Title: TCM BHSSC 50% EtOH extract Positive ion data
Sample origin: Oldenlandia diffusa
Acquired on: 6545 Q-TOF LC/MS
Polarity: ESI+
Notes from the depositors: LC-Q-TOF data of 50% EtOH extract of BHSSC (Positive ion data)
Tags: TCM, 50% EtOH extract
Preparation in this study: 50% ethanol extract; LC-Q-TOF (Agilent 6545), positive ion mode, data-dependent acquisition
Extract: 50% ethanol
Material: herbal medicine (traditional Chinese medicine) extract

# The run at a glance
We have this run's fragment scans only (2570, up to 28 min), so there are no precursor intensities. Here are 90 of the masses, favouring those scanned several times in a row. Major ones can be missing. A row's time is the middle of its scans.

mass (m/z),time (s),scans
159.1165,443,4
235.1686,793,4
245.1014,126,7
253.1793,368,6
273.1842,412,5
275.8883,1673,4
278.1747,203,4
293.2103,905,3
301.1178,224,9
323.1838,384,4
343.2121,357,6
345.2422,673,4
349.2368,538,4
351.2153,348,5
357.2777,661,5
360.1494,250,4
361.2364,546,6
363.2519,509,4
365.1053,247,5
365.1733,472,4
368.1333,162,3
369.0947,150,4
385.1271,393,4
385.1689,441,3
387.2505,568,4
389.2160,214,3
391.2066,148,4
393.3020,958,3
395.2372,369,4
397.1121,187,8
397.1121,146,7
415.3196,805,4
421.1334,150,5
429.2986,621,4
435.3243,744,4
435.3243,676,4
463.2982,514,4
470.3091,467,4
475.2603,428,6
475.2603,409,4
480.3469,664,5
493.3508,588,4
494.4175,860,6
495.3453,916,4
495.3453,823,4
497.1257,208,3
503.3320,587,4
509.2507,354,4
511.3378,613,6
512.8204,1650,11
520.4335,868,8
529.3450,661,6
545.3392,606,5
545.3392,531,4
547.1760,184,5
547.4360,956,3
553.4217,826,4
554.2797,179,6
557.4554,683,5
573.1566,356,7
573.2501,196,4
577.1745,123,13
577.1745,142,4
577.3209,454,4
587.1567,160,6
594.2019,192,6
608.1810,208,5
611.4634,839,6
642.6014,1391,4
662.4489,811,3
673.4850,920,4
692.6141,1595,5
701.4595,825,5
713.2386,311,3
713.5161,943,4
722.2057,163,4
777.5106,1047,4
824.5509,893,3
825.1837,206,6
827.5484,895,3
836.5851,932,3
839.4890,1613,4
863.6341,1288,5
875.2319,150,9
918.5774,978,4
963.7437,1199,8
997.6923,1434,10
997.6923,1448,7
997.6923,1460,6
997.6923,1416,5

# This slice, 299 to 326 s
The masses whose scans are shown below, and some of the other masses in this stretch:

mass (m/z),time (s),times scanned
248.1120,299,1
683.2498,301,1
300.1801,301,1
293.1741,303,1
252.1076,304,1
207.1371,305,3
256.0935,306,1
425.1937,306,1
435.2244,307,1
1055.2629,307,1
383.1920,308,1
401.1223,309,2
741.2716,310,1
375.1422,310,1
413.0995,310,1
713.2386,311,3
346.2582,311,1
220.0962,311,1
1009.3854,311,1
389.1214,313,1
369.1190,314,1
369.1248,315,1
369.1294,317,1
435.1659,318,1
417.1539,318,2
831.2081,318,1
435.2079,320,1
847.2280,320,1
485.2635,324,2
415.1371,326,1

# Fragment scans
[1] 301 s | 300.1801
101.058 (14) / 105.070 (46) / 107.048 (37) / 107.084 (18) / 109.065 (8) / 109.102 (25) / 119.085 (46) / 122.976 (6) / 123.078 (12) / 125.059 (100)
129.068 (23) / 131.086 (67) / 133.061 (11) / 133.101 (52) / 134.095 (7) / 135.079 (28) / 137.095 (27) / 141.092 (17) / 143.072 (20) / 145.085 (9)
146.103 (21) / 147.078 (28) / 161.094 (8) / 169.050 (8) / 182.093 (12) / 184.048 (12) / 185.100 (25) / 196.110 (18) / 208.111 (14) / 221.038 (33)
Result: C15H26NO5+; most likely C15H22O5 as [M+NH4]+. No structure assigned.
Peak formulas, by exact mass: 101.058 C5H9O2+; 105.070 C8H9+; 107.048 C7H7O+; 107.084 C8H11+; 109.065 C7H9O+; 109.102 C8H13+; 119.085 C9H11+; 125.059 C7H9O2+; 129.068 C10H9+; 131.086 C10H11+; 133.101 C10H13+; 135.079 C9H11O+; 137.095 C9H13O+; 145.085 C7H13O3+; 161.094 C11H13O+; 169.050 C8H9O4+; 196.110 C14H14N+

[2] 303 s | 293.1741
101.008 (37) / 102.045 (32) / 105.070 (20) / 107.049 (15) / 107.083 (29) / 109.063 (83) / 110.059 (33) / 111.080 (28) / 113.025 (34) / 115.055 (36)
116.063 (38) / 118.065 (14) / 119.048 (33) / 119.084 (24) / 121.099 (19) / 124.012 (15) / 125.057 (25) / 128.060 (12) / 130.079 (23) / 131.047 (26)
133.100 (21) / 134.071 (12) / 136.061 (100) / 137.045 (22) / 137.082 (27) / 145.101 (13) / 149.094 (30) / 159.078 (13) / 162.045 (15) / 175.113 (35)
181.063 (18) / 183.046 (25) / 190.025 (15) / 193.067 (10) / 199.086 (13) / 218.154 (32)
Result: Tentative composition C17H25O4+.

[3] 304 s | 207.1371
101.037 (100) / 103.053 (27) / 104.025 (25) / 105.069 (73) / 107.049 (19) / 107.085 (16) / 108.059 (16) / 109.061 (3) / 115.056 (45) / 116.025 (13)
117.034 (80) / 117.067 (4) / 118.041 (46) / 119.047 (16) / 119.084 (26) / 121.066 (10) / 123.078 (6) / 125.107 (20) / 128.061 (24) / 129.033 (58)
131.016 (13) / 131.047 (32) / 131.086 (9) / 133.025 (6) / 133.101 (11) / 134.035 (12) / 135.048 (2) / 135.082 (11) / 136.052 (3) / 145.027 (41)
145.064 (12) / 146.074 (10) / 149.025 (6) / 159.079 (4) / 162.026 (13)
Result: Tentative composition C13H19O2+.
Peak formulas, by exact mass: 101.037 C8H5+; 103.053 C8H7+; 105.069 C8H9+; 107.049 C7H7O+; 107.085 C8H11+; 119.084 C9H11+ (C4H8O2 lost); 121.066 C8H9O+ (C5H10O lost); 131.086 C10H11+ (C3H8O2 lost); 133.101 C10H13+ (C3H6O2 lost); 145.064 C10H9O+; 159.079 C11H11O+

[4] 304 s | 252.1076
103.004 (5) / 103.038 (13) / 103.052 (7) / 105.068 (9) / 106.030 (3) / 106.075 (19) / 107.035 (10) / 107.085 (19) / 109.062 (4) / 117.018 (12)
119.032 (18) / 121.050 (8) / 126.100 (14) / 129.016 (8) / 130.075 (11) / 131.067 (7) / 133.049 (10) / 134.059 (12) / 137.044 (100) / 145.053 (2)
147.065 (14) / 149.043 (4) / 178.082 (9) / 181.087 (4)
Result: Fragments with one fitting formula: 103.038 C4H7O3+.

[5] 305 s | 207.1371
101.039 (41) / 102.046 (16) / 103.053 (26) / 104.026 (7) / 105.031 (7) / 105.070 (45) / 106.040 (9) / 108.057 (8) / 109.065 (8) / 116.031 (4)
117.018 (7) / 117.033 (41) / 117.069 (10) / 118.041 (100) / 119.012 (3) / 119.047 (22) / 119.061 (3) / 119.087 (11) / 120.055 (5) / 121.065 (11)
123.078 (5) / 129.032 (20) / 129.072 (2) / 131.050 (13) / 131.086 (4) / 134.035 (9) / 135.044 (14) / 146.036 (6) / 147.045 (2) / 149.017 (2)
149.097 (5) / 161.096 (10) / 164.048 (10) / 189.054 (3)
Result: Tentative composition C13H19O2+.
Peak formulas, by exact mass: 101.039 C8H5+; 103.053 C8H7+; 105.070 C8H9+; 109.065 C7H9O+ (C6H10O lost); 117.069 C9H9+ (C4H10O2 lost); 121.065 C8H9O+ (C5H10O lost); 135.044 C8H7O2+ (C5H12 lost); 161.096 C11H13O+ (C2H6O lost)

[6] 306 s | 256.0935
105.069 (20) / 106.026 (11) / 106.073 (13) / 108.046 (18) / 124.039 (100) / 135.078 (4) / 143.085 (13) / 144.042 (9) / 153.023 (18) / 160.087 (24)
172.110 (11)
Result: C13H15NNaO3+; most likely C13H15NO3 as [M+Na]+. No structure assigned. Another ion of the same compound would help confirm this.
Peak formulas, by exact mass: 105.069 C8H9+; 106.026 C4H5NNaO+; 124.039 C6H6NO2+; 135.078 C7H12NaO+; 143.085 C11H11+; 144.042 C7H7NNaO+

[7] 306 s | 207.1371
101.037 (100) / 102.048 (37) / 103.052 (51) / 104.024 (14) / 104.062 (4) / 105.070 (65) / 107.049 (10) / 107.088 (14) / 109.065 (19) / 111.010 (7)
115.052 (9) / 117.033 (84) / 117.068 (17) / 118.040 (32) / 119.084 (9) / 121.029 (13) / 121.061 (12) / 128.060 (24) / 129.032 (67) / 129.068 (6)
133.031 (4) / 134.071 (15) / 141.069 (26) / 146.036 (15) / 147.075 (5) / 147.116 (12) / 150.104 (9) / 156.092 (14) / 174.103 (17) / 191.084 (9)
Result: Tentative composition C13H19O2+.
Peak formulas, by exact mass: 101.037 C8H5+; 105.070 C8H9+; 107.049 C7H7O+; 109.065 C7H9O+ (C6H10O lost); 119.084 C9H11+ (C4H8O2 lost); 121.029 C7H5O2+ (C6H14 lost); 141.069 C11H9+; 147.116 C11H15+ (C2H4O2 lost)
Structure candidates for C13H18O2 [M+H]+, most likely first: 6% CCC(C)C(=O)OCCc1ccccc1; 5% CC(C)CC(=O)OCCc1ccccc1; 3% 3-(2,3-dimethylphenyl)-2-methyloxolan-3-ol, Cc1cccc(C2(O)CCOC2C)c1C; 86% none of these

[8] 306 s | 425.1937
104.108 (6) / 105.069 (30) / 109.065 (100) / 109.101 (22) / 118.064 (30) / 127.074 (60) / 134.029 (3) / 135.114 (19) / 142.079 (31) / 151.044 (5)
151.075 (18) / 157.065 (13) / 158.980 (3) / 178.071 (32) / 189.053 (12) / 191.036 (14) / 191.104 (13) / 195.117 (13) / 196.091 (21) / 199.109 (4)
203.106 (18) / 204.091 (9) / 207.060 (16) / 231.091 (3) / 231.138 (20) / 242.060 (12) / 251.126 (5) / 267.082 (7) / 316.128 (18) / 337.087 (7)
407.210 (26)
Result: Fragments with one fitting formula: 109.101 C8H13+, 105.069 C8H9+, 104.108 C5H14NO+.

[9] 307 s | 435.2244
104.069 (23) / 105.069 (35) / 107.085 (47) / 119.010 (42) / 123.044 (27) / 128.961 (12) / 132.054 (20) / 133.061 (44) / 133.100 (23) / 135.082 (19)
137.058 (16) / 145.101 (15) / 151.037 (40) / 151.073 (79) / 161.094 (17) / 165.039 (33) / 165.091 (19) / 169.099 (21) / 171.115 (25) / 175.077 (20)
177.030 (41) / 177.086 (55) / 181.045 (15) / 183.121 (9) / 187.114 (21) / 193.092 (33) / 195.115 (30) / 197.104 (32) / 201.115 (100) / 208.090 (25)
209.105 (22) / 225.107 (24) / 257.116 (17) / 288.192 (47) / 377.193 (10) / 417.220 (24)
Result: Fragments with one fitting formula: 145.101 C11H13+, 133.100 C10H13+, 105.069 C8H9+, 104.069 C4H10NO2+.

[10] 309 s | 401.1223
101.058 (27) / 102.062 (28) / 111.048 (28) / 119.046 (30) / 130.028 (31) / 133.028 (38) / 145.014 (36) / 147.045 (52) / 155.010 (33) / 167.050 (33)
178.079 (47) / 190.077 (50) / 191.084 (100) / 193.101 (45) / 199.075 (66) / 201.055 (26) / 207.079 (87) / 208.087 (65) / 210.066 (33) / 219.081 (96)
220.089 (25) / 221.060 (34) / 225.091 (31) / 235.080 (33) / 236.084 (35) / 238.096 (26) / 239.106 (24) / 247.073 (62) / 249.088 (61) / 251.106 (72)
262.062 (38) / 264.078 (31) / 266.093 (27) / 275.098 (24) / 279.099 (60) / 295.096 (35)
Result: Tentative composition C21H21O8+.
Peak formulas, by exact mass: 101.058 C5H9O2+; 133.028 C8H5O2+; 147.045 C9H7O2+; 191.084 C15H11+; 193.101 C15H13+; 199.075 C13H11O2+; 201.055 C12H9O3+; 207.079 C15H11O+; 219.081 C16H11O+; 221.060 C15H9O2+; 225.091 C15H13O2+; 235.080 C9H15O7+; 239.106 C16H15O2+; 247.073 C17H11O2+; 249.088 C17H13O2+; 251.106 C17H15O2+; 279.099 C18H15O3+; 295.096 C18H15O4+

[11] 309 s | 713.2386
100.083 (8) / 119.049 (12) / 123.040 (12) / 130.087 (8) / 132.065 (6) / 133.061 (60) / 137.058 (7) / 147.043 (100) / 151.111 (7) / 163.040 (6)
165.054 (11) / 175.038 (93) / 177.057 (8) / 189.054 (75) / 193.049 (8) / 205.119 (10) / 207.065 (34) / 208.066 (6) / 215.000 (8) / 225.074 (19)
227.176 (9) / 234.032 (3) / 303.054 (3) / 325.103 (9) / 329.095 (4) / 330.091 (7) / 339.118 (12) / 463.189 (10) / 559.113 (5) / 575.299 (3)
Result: Fragments with one fitting formula: 132.065 C5H10NO3+. Ranked ion formulas (unconfirmed): C31H41N2O17+ 0.16.

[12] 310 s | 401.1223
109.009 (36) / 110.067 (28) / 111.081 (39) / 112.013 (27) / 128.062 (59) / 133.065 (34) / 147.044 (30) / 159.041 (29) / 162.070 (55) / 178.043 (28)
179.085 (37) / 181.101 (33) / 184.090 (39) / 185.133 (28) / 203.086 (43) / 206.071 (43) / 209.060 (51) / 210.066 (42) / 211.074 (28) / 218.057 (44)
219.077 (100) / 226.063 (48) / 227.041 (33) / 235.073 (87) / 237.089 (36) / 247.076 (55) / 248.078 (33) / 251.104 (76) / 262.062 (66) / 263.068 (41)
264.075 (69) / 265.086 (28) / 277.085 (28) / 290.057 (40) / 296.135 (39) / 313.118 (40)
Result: Tentative composition C21H21O8+.
Peak formulas, by exact mass: 111.081 C7H11O+; 133.065 C9H9O+; 147.044 C9H7O2+; 179.085 C14H11+; 181.101 C14H13+; 185.133 C14H17+; 203.086 C16H11+; 209.060 C14H9O2+; 211.074 C14H11O2+; 235.073 C16H11O2+; 237.089 C16H13O2+; 247.076 C17H11O2+; 251.104 C17H15O2+; 263.068 C17H11O3+; 265.086 C17H13O3+; 277.085 C18H13O3+

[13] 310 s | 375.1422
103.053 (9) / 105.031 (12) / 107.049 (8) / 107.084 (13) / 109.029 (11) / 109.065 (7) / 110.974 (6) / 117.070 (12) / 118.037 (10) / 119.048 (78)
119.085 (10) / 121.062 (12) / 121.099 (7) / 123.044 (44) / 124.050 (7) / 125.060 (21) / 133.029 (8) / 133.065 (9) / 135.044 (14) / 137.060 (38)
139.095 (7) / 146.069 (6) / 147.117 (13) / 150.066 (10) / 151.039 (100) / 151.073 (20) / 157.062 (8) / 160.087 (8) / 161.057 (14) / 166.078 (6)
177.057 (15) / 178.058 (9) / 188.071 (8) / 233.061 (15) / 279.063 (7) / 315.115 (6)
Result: C20H23O7+; most likely C20H22O7 as [M+H]+. No structure assigned.
Peak formulas, by exact mass: 103.053 C8H7+; 107.049 C7H7O+; 107.084 C8H11+; 109.029 C6H5O2+; 109.065 C7H9O+; 117.070 C9H9+; 119.048 C8H7O+; 119.085 C9H11+; 121.099 C9H13+; 123.044 C7H7O2+; 125.060 C7H9O2+; 133.029 C8H5O2+; 133.065 C9H9O+; 135.044 C8H7O2+; 137.060 C8H9O2+; 147.117 C11H15+; 151.039 C8H7O3+; 279.063 C17H11O4+

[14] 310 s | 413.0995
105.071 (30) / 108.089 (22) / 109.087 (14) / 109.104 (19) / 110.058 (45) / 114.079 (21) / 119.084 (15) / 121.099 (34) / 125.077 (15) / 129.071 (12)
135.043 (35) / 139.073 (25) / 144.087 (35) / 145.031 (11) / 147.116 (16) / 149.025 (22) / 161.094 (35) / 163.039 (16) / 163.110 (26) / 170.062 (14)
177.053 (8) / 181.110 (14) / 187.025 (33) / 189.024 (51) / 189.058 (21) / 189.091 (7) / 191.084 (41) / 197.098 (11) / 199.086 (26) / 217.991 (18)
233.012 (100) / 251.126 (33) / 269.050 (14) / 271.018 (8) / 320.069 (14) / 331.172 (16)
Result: Elutes with scan 13, and together they fit one molecule, C20H22O7, as [M+H]+ there and [M+K]+ here. So this ion is probably C20H22KO7+.

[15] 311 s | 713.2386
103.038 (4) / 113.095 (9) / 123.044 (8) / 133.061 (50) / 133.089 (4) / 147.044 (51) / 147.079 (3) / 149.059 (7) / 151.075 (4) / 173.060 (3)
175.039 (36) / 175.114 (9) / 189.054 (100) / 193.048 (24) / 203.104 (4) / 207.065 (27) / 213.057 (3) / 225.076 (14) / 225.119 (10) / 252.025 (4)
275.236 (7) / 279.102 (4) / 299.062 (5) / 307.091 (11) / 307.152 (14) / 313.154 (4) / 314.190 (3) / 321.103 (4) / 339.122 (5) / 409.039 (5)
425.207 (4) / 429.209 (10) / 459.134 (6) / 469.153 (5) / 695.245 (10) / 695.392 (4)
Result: Ranked ion formulas (unconfirmed): C31H41N2O17+ 0.14.

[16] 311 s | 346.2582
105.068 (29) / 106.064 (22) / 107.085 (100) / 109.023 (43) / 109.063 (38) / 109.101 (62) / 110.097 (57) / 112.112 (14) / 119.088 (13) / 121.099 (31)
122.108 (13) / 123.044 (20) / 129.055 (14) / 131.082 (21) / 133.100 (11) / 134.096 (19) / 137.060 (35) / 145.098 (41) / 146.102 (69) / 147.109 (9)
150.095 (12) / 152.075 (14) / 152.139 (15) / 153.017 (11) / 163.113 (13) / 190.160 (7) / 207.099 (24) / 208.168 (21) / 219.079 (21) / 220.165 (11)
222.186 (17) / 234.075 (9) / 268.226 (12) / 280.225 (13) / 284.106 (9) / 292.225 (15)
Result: Losses from the precursor: 3 H2O to 292.225. Fragments with one fitting formula: 134.096 C9H12N+, 133.100 C10H13+, 112.112 C7H14N+, 110.097 C7H12N+, 109.101 C8H13+, 107.085 C8H11+.

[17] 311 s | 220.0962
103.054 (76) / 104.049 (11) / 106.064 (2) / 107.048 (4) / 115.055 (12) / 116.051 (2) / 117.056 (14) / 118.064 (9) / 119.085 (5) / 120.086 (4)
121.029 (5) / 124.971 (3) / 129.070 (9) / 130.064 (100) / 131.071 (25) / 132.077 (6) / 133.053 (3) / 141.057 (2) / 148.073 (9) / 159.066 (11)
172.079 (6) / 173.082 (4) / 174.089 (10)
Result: The ion is C12H14NO3+.
Peak formulas, by exact mass: 103.054 C8H7+; 104.049 C7H6N+; 107.048 C7H7O+; 118.064 C8H8N+; 119.085 C9H11+; 121.029 C7H5O2+ (C5H9NO lost); 129.070 C10H9+ (C2H5NO3 lost); 130.064 C9H8N+ (C3H6O3 lost); 131.071 C6H11O3+ (C6H3N lost)

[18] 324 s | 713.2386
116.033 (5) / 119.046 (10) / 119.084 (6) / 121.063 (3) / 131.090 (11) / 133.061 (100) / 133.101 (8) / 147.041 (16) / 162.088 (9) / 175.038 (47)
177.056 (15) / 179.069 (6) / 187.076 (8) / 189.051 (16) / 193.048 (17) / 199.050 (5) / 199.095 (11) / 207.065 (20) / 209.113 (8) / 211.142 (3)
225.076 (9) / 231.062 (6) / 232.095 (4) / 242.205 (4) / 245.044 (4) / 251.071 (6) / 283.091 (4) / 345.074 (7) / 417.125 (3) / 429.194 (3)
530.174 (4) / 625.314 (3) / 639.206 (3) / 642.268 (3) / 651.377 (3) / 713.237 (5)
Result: Fragments with one fitting formula: 133.101 C10H13+, 116.033 C4H6NO3+. Ranked ion formulas (unconfirmed): C31H41N2O17+ 0.14.

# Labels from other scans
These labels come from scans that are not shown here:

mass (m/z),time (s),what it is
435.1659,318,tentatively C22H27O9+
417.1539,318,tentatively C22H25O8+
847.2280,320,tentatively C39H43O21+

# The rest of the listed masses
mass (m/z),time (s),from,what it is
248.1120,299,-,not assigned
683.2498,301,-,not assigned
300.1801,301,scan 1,probably C15H22O5 [M+NH4]+
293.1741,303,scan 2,tentatively C17H25O4+
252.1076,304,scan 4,not assigned
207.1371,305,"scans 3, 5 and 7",tentatively C13H19O2+
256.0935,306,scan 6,probably C13H15NO3 [M+Na]+
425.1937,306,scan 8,not assigned
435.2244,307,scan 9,not assigned
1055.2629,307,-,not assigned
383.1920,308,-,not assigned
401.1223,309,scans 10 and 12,tentatively C21H21O8+
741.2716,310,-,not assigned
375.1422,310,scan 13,probably C20H22O7 [M+H]+
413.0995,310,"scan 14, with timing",probably [M+K]+ of the molecule that gives 375.1422 (C20H22O7)
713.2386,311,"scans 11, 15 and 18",not assigned
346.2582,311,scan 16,not assigned
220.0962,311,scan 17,C12H14NO3+
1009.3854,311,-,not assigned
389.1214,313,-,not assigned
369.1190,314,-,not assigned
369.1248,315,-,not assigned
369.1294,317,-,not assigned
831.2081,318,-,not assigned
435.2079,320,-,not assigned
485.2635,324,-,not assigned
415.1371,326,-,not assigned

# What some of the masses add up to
- At 310 s, 2 masses probably come from one molecule, C20H22O7: 375.1422 [M+H]+ and 413.0995 [M+K]+.